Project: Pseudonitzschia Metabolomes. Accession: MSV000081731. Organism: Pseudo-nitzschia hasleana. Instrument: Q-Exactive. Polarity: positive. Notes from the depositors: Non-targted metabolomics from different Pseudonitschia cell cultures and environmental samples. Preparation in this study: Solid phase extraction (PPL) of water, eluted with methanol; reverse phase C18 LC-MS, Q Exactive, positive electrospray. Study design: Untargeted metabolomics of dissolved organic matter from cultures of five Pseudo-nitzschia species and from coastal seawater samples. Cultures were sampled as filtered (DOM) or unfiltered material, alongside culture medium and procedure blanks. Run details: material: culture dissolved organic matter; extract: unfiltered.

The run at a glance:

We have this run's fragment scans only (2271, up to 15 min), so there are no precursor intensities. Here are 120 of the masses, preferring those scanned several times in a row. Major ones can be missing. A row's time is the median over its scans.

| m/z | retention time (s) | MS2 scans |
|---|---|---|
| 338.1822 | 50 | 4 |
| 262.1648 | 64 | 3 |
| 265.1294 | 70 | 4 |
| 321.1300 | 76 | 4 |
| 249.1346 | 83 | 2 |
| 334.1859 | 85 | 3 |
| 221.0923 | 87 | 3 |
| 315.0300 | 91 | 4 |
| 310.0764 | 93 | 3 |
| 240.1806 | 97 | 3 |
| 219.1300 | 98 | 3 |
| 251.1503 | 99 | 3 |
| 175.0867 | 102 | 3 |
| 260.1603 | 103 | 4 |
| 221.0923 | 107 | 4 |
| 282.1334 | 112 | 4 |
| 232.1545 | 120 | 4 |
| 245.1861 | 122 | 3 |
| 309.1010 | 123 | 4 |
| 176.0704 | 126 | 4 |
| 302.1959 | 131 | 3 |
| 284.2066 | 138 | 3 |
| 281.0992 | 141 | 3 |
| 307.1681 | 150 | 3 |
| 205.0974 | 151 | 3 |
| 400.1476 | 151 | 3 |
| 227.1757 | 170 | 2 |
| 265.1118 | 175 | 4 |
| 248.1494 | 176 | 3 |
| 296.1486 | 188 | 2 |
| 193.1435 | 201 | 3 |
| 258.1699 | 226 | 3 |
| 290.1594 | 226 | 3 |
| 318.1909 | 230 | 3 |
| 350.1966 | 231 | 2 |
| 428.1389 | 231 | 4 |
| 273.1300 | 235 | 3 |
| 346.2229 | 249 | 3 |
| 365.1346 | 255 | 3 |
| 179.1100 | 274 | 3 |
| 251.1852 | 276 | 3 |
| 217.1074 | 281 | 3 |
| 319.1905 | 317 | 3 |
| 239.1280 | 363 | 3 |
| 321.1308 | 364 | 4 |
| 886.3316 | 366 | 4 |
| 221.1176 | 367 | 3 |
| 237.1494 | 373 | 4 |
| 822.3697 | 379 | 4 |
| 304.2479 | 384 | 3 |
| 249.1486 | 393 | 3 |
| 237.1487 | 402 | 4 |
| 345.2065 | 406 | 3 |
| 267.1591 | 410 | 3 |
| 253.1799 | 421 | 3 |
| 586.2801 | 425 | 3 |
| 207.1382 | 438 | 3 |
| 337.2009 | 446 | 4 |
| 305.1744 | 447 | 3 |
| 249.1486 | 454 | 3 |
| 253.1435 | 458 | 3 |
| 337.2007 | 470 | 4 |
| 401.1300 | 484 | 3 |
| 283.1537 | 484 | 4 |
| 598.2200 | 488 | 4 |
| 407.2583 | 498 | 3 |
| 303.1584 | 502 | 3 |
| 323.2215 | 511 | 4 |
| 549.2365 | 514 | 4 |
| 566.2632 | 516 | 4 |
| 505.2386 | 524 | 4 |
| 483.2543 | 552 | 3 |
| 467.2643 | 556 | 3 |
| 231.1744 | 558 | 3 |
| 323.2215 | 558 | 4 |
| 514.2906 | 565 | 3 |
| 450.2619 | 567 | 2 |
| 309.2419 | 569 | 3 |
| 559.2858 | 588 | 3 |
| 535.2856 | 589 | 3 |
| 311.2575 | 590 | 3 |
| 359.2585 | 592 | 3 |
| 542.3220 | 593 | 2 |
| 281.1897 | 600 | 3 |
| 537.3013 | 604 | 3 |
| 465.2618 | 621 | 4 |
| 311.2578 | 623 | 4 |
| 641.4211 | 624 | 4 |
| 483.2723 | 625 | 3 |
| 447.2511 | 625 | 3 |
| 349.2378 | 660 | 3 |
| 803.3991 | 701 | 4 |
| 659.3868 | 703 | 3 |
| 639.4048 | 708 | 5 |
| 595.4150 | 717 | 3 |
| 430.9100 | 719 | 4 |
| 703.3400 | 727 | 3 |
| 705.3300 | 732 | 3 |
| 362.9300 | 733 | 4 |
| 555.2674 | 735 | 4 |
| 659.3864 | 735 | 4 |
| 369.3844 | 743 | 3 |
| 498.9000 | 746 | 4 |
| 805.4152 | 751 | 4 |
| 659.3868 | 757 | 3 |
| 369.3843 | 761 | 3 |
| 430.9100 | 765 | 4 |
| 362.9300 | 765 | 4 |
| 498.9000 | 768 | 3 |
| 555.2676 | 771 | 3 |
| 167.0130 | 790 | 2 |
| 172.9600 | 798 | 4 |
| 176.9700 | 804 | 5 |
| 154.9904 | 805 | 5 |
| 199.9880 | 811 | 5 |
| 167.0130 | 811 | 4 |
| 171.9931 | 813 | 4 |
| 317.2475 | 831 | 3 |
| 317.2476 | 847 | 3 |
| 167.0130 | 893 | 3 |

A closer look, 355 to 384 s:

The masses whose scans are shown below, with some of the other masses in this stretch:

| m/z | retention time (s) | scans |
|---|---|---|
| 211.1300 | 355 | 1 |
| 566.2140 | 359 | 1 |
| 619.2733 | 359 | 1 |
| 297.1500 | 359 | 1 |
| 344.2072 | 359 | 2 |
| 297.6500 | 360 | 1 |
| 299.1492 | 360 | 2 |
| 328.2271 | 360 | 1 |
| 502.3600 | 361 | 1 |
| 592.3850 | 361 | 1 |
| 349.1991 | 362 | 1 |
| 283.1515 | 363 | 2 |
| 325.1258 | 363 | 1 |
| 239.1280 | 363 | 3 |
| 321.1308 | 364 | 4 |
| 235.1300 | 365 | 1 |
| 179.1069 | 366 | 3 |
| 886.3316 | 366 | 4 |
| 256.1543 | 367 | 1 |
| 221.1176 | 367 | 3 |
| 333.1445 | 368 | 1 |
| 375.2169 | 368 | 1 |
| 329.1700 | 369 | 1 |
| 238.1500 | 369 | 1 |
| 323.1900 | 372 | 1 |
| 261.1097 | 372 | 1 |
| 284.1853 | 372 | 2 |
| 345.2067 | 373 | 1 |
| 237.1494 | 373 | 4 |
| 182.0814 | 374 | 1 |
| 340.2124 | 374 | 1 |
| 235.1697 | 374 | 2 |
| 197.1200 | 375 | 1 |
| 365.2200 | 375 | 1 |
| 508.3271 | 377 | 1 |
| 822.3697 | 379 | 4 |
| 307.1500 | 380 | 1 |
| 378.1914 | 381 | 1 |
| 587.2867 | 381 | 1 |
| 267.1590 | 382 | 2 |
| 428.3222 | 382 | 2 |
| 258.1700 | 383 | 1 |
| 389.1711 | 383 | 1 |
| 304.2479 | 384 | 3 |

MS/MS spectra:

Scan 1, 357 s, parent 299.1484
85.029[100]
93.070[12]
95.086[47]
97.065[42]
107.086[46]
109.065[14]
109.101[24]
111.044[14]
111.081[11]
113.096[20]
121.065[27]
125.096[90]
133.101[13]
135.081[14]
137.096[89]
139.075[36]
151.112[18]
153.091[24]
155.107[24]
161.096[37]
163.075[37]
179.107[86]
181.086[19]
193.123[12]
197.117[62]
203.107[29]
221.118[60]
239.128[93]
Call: Ion C15H23O6+, likely [M+H]+ of C15H22O6; structure open.
Annotated peaks:
  85.029: C4H5O2+
  93.070: C7H9+
  95.086: C7H11+
  97.065: C6H9O+
  107.086: C8H11+
  109.065: C7H9O+
  109.101: C8H13+
  111.044: C6H7O2+
  111.081: C7H11O+
  113.096: C7H13O+
  121.065: C8H9O+
  125.096: C8H13O+
  133.101: C10H13+
  135.081: C9H11O+
  137.096: C9H13O+
  139.075: C8H11O2+
  151.112: C10H15O+
  153.091: C9H13O2+
  155.107: C9H15O2+
  161.096: C11H13O+
  163.075: C10H11O2+
  179.107: C11H15O2+
  181.086: C10H13O3+
  193.123: C12H17O2+
  197.117: C11H17O3+
  203.107: C13H15O2+
  221.118: C13H17O3+ (loss of C2H6O3)
  239.128: C13H19O4+ (loss of C2H4O2)

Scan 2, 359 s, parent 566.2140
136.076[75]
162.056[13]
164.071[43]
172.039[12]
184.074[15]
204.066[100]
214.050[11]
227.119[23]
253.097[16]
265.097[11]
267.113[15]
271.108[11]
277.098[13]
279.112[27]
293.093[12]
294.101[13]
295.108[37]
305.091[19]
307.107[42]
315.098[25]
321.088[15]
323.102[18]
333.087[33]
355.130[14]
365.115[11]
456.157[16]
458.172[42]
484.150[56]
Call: Low-mass fragments fit 136.076 C8H10NO+. Often a marker: 136.076 (tyrosine immonium); isomers are possible.

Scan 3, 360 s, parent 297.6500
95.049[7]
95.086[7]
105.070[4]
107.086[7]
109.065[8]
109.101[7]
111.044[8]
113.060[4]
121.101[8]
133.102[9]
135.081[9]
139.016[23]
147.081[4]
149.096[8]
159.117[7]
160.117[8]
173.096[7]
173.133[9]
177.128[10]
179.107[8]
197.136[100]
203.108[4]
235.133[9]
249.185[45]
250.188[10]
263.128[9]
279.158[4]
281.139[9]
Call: Low-mass fragments fit 95.086 C7H11+, 95.049 C6H7O+.

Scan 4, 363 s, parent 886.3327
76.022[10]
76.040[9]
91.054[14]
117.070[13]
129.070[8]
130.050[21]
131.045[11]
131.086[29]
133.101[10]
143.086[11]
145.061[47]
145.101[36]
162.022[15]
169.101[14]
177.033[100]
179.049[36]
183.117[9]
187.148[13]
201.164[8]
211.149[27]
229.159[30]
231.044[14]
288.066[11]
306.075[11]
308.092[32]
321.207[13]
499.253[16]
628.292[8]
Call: Low-mass fragments fit 169.101 C13H13+, 145.101 C11H13+, 145.061 C5H9N2O3+, 143.086 C11H11+, 133.101 C10H13+, 131.086 C10H11+, 130.050 C5H8NO3+, 129.070 C10H9+, 117.070 C9H9+, 91.054 C7H7+, 76.040 C2H6NO2+.

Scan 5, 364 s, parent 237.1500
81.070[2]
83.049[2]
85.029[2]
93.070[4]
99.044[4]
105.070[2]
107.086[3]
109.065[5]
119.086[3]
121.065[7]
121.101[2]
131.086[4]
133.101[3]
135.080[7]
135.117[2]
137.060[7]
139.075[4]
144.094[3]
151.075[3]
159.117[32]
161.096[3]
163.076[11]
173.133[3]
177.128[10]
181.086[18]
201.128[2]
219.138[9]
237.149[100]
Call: Low-mass fragments fit 173.133 C13H17+, 159.117 C12H15+, 135.117 C10H15+, 135.080 C9H11O+, 133.101 C10H13+, 131.086 C10H11+, 121.101 C9H13+, 121.065 C8H9O+, 119.086 C9H11+, 109.065 C7H9O+, 107.086 C8H11+, 105.070 C8H9+, 99.044 C5H7O2+, 93.070 C7H9+, 85.029 C4H5O2+, 83.049 C5H7O+, 81.070 C6H9+.

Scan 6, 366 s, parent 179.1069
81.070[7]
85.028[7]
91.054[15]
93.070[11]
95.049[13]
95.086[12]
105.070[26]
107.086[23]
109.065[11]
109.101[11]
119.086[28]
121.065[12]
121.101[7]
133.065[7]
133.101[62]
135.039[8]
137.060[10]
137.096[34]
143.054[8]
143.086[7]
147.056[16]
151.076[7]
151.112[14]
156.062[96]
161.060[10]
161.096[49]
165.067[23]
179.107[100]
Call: Composition C11H15O2+; not identified further. Possibly formed in the source.
Annotated peaks:
  81.070: C6H9+ (loss of C5H6O2)
  85.028: C4H5O2+ (loss of C7H10)
  91.054: C7H7+ (loss of C4H8O2)
  93.070: C7H9+ (loss of C4H6O2)
  95.049: C6H7O+ (loss of C5H8O)
  95.086: C7H11+ (loss of C4H4O2)
  105.070: C8H9+ (loss of C3H6O2)
  107.086: C8H11+ (loss of C3H4O2)
  109.065: C7H9O+ (loss of C4H6O)
  109.101: C8H13+ (loss of C3H2O2)
  119.086: C9H11+ (loss of C2H4O2)
  121.065: C8H9O+ (loss of C3H6O)
  121.101: C9H13+ (loss of C2H2O2)
  133.065: C9H9O+ (loss of C2H6O)
  133.101: C10H13+ (loss of CH2O2)
  137.060: C8H9O2+ (loss of C3H6)
  137.096: C9H13O+ (loss of C2H2O)
  143.086: C11H11+ (loss of 2 H2O)
  151.076: C9H11O2+ (loss of C2H4)
  151.112: C10H15O+ (loss of CO)
  161.096: C11H13O+ (loss of H2O)
  179.107: precursor

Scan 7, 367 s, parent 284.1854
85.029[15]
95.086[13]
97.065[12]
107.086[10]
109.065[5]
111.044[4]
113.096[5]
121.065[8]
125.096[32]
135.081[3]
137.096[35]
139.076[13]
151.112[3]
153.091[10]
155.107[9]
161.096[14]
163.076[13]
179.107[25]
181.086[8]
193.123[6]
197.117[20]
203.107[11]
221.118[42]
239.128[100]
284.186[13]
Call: Mass differences fit C2H7N to 239.128. Candidate ion formulas, none certain: C15H26NO4+ 0.64. If C15H26NO4+: assigned product ions: 239.128 C13H19O4+, 221.118 C13H17O3+, 203.107 C13H15O2+, 197.117 C11H17O3+, 193.123 C12H17O2+, 181.086 C10H13O3+, 179.107 C11H15O2+, 155.107 C9H15O2+, 153.091 C9H13O2+, 139.076 C8H11O2+, 137.096 C9H13O+, 125.096 C8H13O+, 121.065 C8H9O+, 113.096 C7H13O+, 109.065 C7H9O+, 107.086 C8H11+, 97.065 C6H9O+, 95.086 C7H11+, 85.029 C4H5O2+.

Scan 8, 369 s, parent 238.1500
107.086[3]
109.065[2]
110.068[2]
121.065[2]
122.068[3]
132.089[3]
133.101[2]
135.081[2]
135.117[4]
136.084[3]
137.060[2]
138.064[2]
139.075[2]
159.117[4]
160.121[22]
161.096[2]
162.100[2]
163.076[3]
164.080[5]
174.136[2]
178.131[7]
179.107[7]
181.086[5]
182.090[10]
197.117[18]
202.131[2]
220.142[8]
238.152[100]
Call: No annotation.

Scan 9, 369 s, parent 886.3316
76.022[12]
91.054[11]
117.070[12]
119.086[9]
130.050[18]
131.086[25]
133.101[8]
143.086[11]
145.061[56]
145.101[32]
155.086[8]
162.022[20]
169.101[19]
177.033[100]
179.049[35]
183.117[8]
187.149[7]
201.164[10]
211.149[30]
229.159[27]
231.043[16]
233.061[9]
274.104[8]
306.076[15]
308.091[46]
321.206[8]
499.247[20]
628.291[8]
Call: Low-mass fragments fit 169.101 C13H13+, 155.086 C12H11+, 145.101 C11H13+, 145.061 C5H9N2O3+, 143.086 C11H11+, 133.101 C10H13+, 131.086 C10H11+, 130.050 C5H8NO3+, 119.086 C9H11+, 117.070 C9H9+, 91.054 C7H7+.

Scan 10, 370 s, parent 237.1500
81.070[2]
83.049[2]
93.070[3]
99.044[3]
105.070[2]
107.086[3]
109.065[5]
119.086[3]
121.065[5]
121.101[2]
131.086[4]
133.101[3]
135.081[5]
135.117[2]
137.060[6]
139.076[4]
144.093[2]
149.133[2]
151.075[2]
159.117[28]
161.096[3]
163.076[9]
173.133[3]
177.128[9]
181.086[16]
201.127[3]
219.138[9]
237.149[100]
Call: Low-mass fragments fit 173.133 C13H17+, 159.117 C12H15+, 149.133 C11H17+, 139.076 C8H11O2+, 137.060 C8H9O2+, 135.117 C10H15+, 135.081 C9H11O+, 133.101 C10H13+, 131.086 C10H11+, 121.101 C9H13+, 121.065 C8H9O+, 119.086 C9H11+, 109.065 C7H9O+, 107.086 C8H11+, 105.070 C8H9+, 99.044 C5H7O2+, 93.070 C7H9+, 83.049 C5H7O+, 81.070 C6H9+.

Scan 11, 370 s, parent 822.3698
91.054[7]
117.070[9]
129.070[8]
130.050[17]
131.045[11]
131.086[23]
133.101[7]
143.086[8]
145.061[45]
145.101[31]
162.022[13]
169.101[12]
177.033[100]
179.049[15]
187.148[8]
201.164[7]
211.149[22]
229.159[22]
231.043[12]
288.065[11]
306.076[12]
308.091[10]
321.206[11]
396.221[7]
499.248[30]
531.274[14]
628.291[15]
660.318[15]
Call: Mass differences fit C6H10O5 to 660.318. Low-mass fragments fit 169.101 C13H13+, 145.101 C11H13+, 145.061 C5H9N2O3+, 143.086 C11H11+, 133.101 C10H13+, 131.086 C10H11+, 130.050 C5H8NO3+, 129.070 C10H9+, 117.070 C9H9+, 91.054 C7H7+.

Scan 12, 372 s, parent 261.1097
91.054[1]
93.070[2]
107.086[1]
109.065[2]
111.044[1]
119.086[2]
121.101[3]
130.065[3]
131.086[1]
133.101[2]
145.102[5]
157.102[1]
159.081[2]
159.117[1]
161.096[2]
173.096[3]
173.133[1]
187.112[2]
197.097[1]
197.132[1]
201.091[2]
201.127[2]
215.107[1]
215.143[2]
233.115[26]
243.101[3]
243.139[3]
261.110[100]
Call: Composition C13H18NaO4+; not identified further. This scan alone may not settle the call.
Annotated peaks:
  91.054: C7H7+
  93.070: C7H9+
  107.086: C8H11+
  109.065: C7H9O+
  111.044: C6H7O2+
  119.086: C9H11+
  121.101: C9H13+
  131.086: C10H11+
  133.101: C10H13+
  145.102: C11H13+
  157.102: C12H13+
  159.081: C11H11O+
  159.117: C12H15+
  161.096: C11H13O+
  173.096: C12H13O+
  187.112: C13H15O+
  201.091: C13H13O2+
  233.115: C12H18NaO3+ (loss of CO)
  261.110: precursor

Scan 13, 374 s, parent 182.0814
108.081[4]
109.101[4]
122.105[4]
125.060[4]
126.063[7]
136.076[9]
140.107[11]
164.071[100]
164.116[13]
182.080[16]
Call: Ion C9H12NO3+, likely [M+H]+ of C9H11NO3; structure open.
Annotated peaks:
  108.081: C7H10N+ (loss of C2H2O3)
  136.076: C8H10NO+ (loss of CH2O2)
  164.071: C9H10NO2+ (loss of H2O)
  182.080: precursor

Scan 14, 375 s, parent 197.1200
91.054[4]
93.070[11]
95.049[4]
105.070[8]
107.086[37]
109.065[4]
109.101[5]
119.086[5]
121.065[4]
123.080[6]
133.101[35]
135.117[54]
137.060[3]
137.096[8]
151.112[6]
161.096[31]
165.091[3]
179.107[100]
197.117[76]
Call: Ion C11H17O3+, likely [M+H]+ of C11H16O3; structure open.
Annotated peaks:
  91.054: C7H7+
  93.070: C7H9+
  95.049: C6H7O+
  105.070: C8H9+ (loss of C3H8O3)
  107.086: C8H11+ (loss of C3H6O3)
  109.101: C8H13+ (loss of C3H4O3)
  119.086: C9H11+ (loss of C2H6O3)
  121.065: C8H9O+ (loss of C3H8O2)
  123.080: C8H11O+ (loss of C3H6O2)
  133.101: C10H13+ (loss of CH2O2 + H2O)
  135.117: C10H15+ (loss of CH2O3)
  137.096: C9H13O+ (loss of C2H4O2)
  151.112: C10H15O+ (loss of CH2O2)
  161.096: C11H13O+ (loss of 2 H2O)
  179.107: C11H15O2+ (loss of H2O)
  197.117: precursor
Possible structures for C11H16O3 [M+H]+ (probability):
  Loliolide, CC1(C)CC(O)CC2(C)OC(=O)C=C12 29%
  none of these 71%

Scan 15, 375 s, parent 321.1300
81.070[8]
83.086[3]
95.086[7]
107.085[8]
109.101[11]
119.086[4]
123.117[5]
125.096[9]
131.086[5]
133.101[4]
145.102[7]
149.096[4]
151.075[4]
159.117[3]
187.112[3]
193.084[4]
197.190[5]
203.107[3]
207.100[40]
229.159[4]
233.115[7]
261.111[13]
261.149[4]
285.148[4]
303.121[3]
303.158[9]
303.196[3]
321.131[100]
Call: This mass peaks at the same time as that of scan 1, and the two masses fit one molecule, C15H22O6, as [M+H]+ there and [M+Na]+ here. The ion is then C15H22NaO6+.
Annotated peaks:
  81.070: C6H9+
  83.086: C6H11+
  95.086: C7H11+
  107.085: C8H11+
  109.101: C8H13+
  119.086: C9H11+
  123.117: C9H15+
  125.096: C8H13O+
  131.086: C10H11+
  133.101: C10H13+
  145.102: C11H13+
  149.096: C10H13O+
  151.075: C9H11O2+
  159.117: C12H15+
  187.112: C13H15O+
  193.084: C9H14NaO3+
  203.107: C13H15O2+
  207.100: C10H16NaO3+
  233.115: C12H18NaO3+ (loss of C3H4O3)
  261.111: C13H18NaO4+ (loss of C2H4O2)
  303.121: C15H20NaO5+ (loss of H2O)
  321.131: precursor

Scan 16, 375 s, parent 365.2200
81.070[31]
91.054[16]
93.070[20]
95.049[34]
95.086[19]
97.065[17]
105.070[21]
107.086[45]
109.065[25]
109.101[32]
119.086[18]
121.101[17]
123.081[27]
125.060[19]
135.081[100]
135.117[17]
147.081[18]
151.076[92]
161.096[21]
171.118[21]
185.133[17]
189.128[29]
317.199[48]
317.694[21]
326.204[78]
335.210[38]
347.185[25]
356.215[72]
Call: Mass differences fit CH2O to 335.210. Low-mass fragments fit 151.076 C9H11O2+, 135.117 C10H15+, 135.081 C9H11O+, 125.060 C7H9O2+, 123.081 C8H11O+, 121.101 C9H13+, 119.086 C9H11+, 109.101 C8H13+, 109.065 C7H9O+, 107.086 C8H11+, 105.070 C8H9+, 97.065 C6H9O+, 95.086 C7H11+, 95.049 C6H7O+, 93.070 C7H9+, 91.054 C7H7+, 81.070 C6H9+. Often a marker: 91.054 (benzyl or tropylium); isomers are possible.

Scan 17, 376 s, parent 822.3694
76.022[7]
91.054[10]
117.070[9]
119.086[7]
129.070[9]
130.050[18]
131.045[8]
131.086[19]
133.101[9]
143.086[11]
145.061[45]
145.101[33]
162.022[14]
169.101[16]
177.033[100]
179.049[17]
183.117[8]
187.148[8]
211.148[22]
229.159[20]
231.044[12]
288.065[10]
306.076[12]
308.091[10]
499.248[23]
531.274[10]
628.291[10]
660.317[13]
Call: Mass differences fit C6H10O5 to 660.317. Low-mass fragments fit 169.101 C13H13+, 145.101 C11H13+, 145.061 C5H9N2O3+, 143.086 C11H11+, 133.101 C10H13+, 131.086 C10H11+, 130.050 C5H8NO3+, 129.070 C10H9+, 119.086 C9H11+, 117.070 C9H9+, 91.054 C7H7+.

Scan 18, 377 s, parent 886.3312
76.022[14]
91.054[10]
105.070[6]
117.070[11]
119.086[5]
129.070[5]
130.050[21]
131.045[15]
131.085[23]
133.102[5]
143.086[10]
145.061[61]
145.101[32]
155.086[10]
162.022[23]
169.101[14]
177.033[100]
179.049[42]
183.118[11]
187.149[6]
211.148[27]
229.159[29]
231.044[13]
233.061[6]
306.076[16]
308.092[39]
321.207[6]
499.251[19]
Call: Low-mass fragments fit 169.101 C13H13+, 155.086 C12H11+, 145.101 C11H13+, 145.061 C5H9N2O3+, 143.086 C11H11+, 131.085 C10H11+, 130.050 C5H8NO3+, 129.070 C10H9+, 119.086 C9H11+, 117.070 C9H9+, 105.070 C8H9+, 91.054 C7H7+.

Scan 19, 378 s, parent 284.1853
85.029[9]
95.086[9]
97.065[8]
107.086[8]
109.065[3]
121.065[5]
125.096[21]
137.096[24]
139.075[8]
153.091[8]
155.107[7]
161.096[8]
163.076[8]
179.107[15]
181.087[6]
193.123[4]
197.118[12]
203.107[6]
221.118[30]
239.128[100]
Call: Mass differences fit C2H7N to 239.128. Candidate ion formulas, none certain: C15H26NO4+ 0.55. If C15H26NO4+: assigned product ions: 239.128 C13H19O4+, 221.118 C13H17O3+, 203.107 C13H15O2+, 197.118 C11H17O3+, 181.087 C10H13O3+, 179.107 C11H15O2+, 155.107 C9H15O2+, 153.091 C9H13O2+, 139.075 C8H11O2+, 137.096 C9H13O+, 125.096 C8H13O+, 121.065 C8H9O+, 107.086 C8H11+, 97.065 C6H9O+, 95.086 C7H11+, 85.029 C4H5O2+.

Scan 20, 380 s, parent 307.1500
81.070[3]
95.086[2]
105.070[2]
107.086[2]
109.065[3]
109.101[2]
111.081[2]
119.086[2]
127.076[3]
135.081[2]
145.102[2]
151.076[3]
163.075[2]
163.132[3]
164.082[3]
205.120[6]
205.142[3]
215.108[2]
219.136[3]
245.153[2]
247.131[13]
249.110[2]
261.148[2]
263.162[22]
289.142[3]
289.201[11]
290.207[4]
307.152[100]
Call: Low-mass fragments fit 151.076 C9H11O2+, 145.102 C11H13+, 127.076 C7H11O2+, 119.086 C9H11+, 111.081 C7H11O+, 109.101 C8H13+, 109.065 C7H9O+, 107.086 C8H11+, 105.070 C8H9+, 95.086 C7H11+, 81.070 C6H9+.

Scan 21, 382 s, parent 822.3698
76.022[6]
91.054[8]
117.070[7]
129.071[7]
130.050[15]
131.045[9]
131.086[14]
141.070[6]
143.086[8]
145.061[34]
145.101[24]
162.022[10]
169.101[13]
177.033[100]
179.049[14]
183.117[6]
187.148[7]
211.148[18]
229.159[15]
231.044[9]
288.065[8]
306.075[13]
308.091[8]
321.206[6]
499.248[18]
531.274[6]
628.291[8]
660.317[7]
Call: Low-mass fragments fit 169.101 C13H13+, 145.101 C11H13+, 145.061 C5H9N2O3+, 143.086 C11H11+, 141.070 C11H9+, 131.086 C10H11+, 130.050 C5H8NO3+, 129.071 C10H9+, 117.070 C9H9+, 91.054 C7H7+.

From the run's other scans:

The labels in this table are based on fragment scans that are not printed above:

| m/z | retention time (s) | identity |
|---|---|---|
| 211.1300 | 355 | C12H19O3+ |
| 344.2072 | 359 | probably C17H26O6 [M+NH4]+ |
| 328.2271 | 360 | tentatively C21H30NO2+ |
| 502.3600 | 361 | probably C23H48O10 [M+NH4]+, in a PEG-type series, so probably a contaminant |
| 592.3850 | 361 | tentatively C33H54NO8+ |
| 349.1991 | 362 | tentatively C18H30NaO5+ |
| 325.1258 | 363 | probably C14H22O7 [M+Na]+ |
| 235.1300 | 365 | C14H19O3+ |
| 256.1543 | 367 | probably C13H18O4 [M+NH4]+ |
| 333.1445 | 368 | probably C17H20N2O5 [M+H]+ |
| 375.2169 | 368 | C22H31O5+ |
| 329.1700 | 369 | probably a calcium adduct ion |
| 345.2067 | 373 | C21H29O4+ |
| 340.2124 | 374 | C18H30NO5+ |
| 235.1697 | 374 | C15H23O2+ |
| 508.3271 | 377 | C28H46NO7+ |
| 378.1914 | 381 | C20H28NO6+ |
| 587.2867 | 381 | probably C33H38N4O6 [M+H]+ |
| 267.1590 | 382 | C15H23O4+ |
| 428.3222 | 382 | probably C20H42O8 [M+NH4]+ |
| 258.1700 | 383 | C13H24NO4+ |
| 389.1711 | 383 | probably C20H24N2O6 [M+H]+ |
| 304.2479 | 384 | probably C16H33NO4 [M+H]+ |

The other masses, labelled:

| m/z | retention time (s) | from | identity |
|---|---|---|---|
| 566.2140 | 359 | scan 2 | unknown |
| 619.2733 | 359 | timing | probably [2M+Na]+ of the molecule that gives 299.1492 (C15H22O6) |
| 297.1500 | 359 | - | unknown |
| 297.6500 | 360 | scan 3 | unknown |
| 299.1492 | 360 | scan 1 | probably C15H22O6 [M+H]+ |
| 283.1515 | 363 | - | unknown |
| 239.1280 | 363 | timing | probably [M+H]+ of the molecule that gives 256.1543 (C13H18O4) |
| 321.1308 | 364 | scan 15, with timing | probably [M+Na]+ of the molecule that gives 299.1492 (C15H22O6) |
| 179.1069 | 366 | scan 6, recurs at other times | C11H15O2+ (perhaps background, or a peak's tail) |
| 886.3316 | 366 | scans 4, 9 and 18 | unknown |
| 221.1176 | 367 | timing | probably [M+H-H2O]+ of the molecule that gives 256.1543 (C13H18O4) |
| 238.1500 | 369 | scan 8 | unknown |
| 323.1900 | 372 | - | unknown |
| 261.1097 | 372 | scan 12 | probably C13H18NaO4+ |
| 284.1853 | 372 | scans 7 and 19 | unknown |
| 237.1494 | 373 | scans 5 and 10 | unknown |
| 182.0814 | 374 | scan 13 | probably C9H11NO3 [M+H]+ |
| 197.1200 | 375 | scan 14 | probably C11H16O3 [M+H]+ |
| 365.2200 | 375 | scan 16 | unknown |
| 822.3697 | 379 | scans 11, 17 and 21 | unknown |
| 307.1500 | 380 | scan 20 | unknown |

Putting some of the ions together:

- At 360 s, 3 masses probably come from one molecule, C15H22O6: 299.1492 [M+H]+, 321.1308 [M+Na]+ and 619.2733 [2M+Na]+.
- At 367 s, 3 masses probably come from one molecule, C13H18O4: 256.1543 [M+NH4]+, 239.1280 [M+H]+ and 221.1176 [M+H-H2O]+.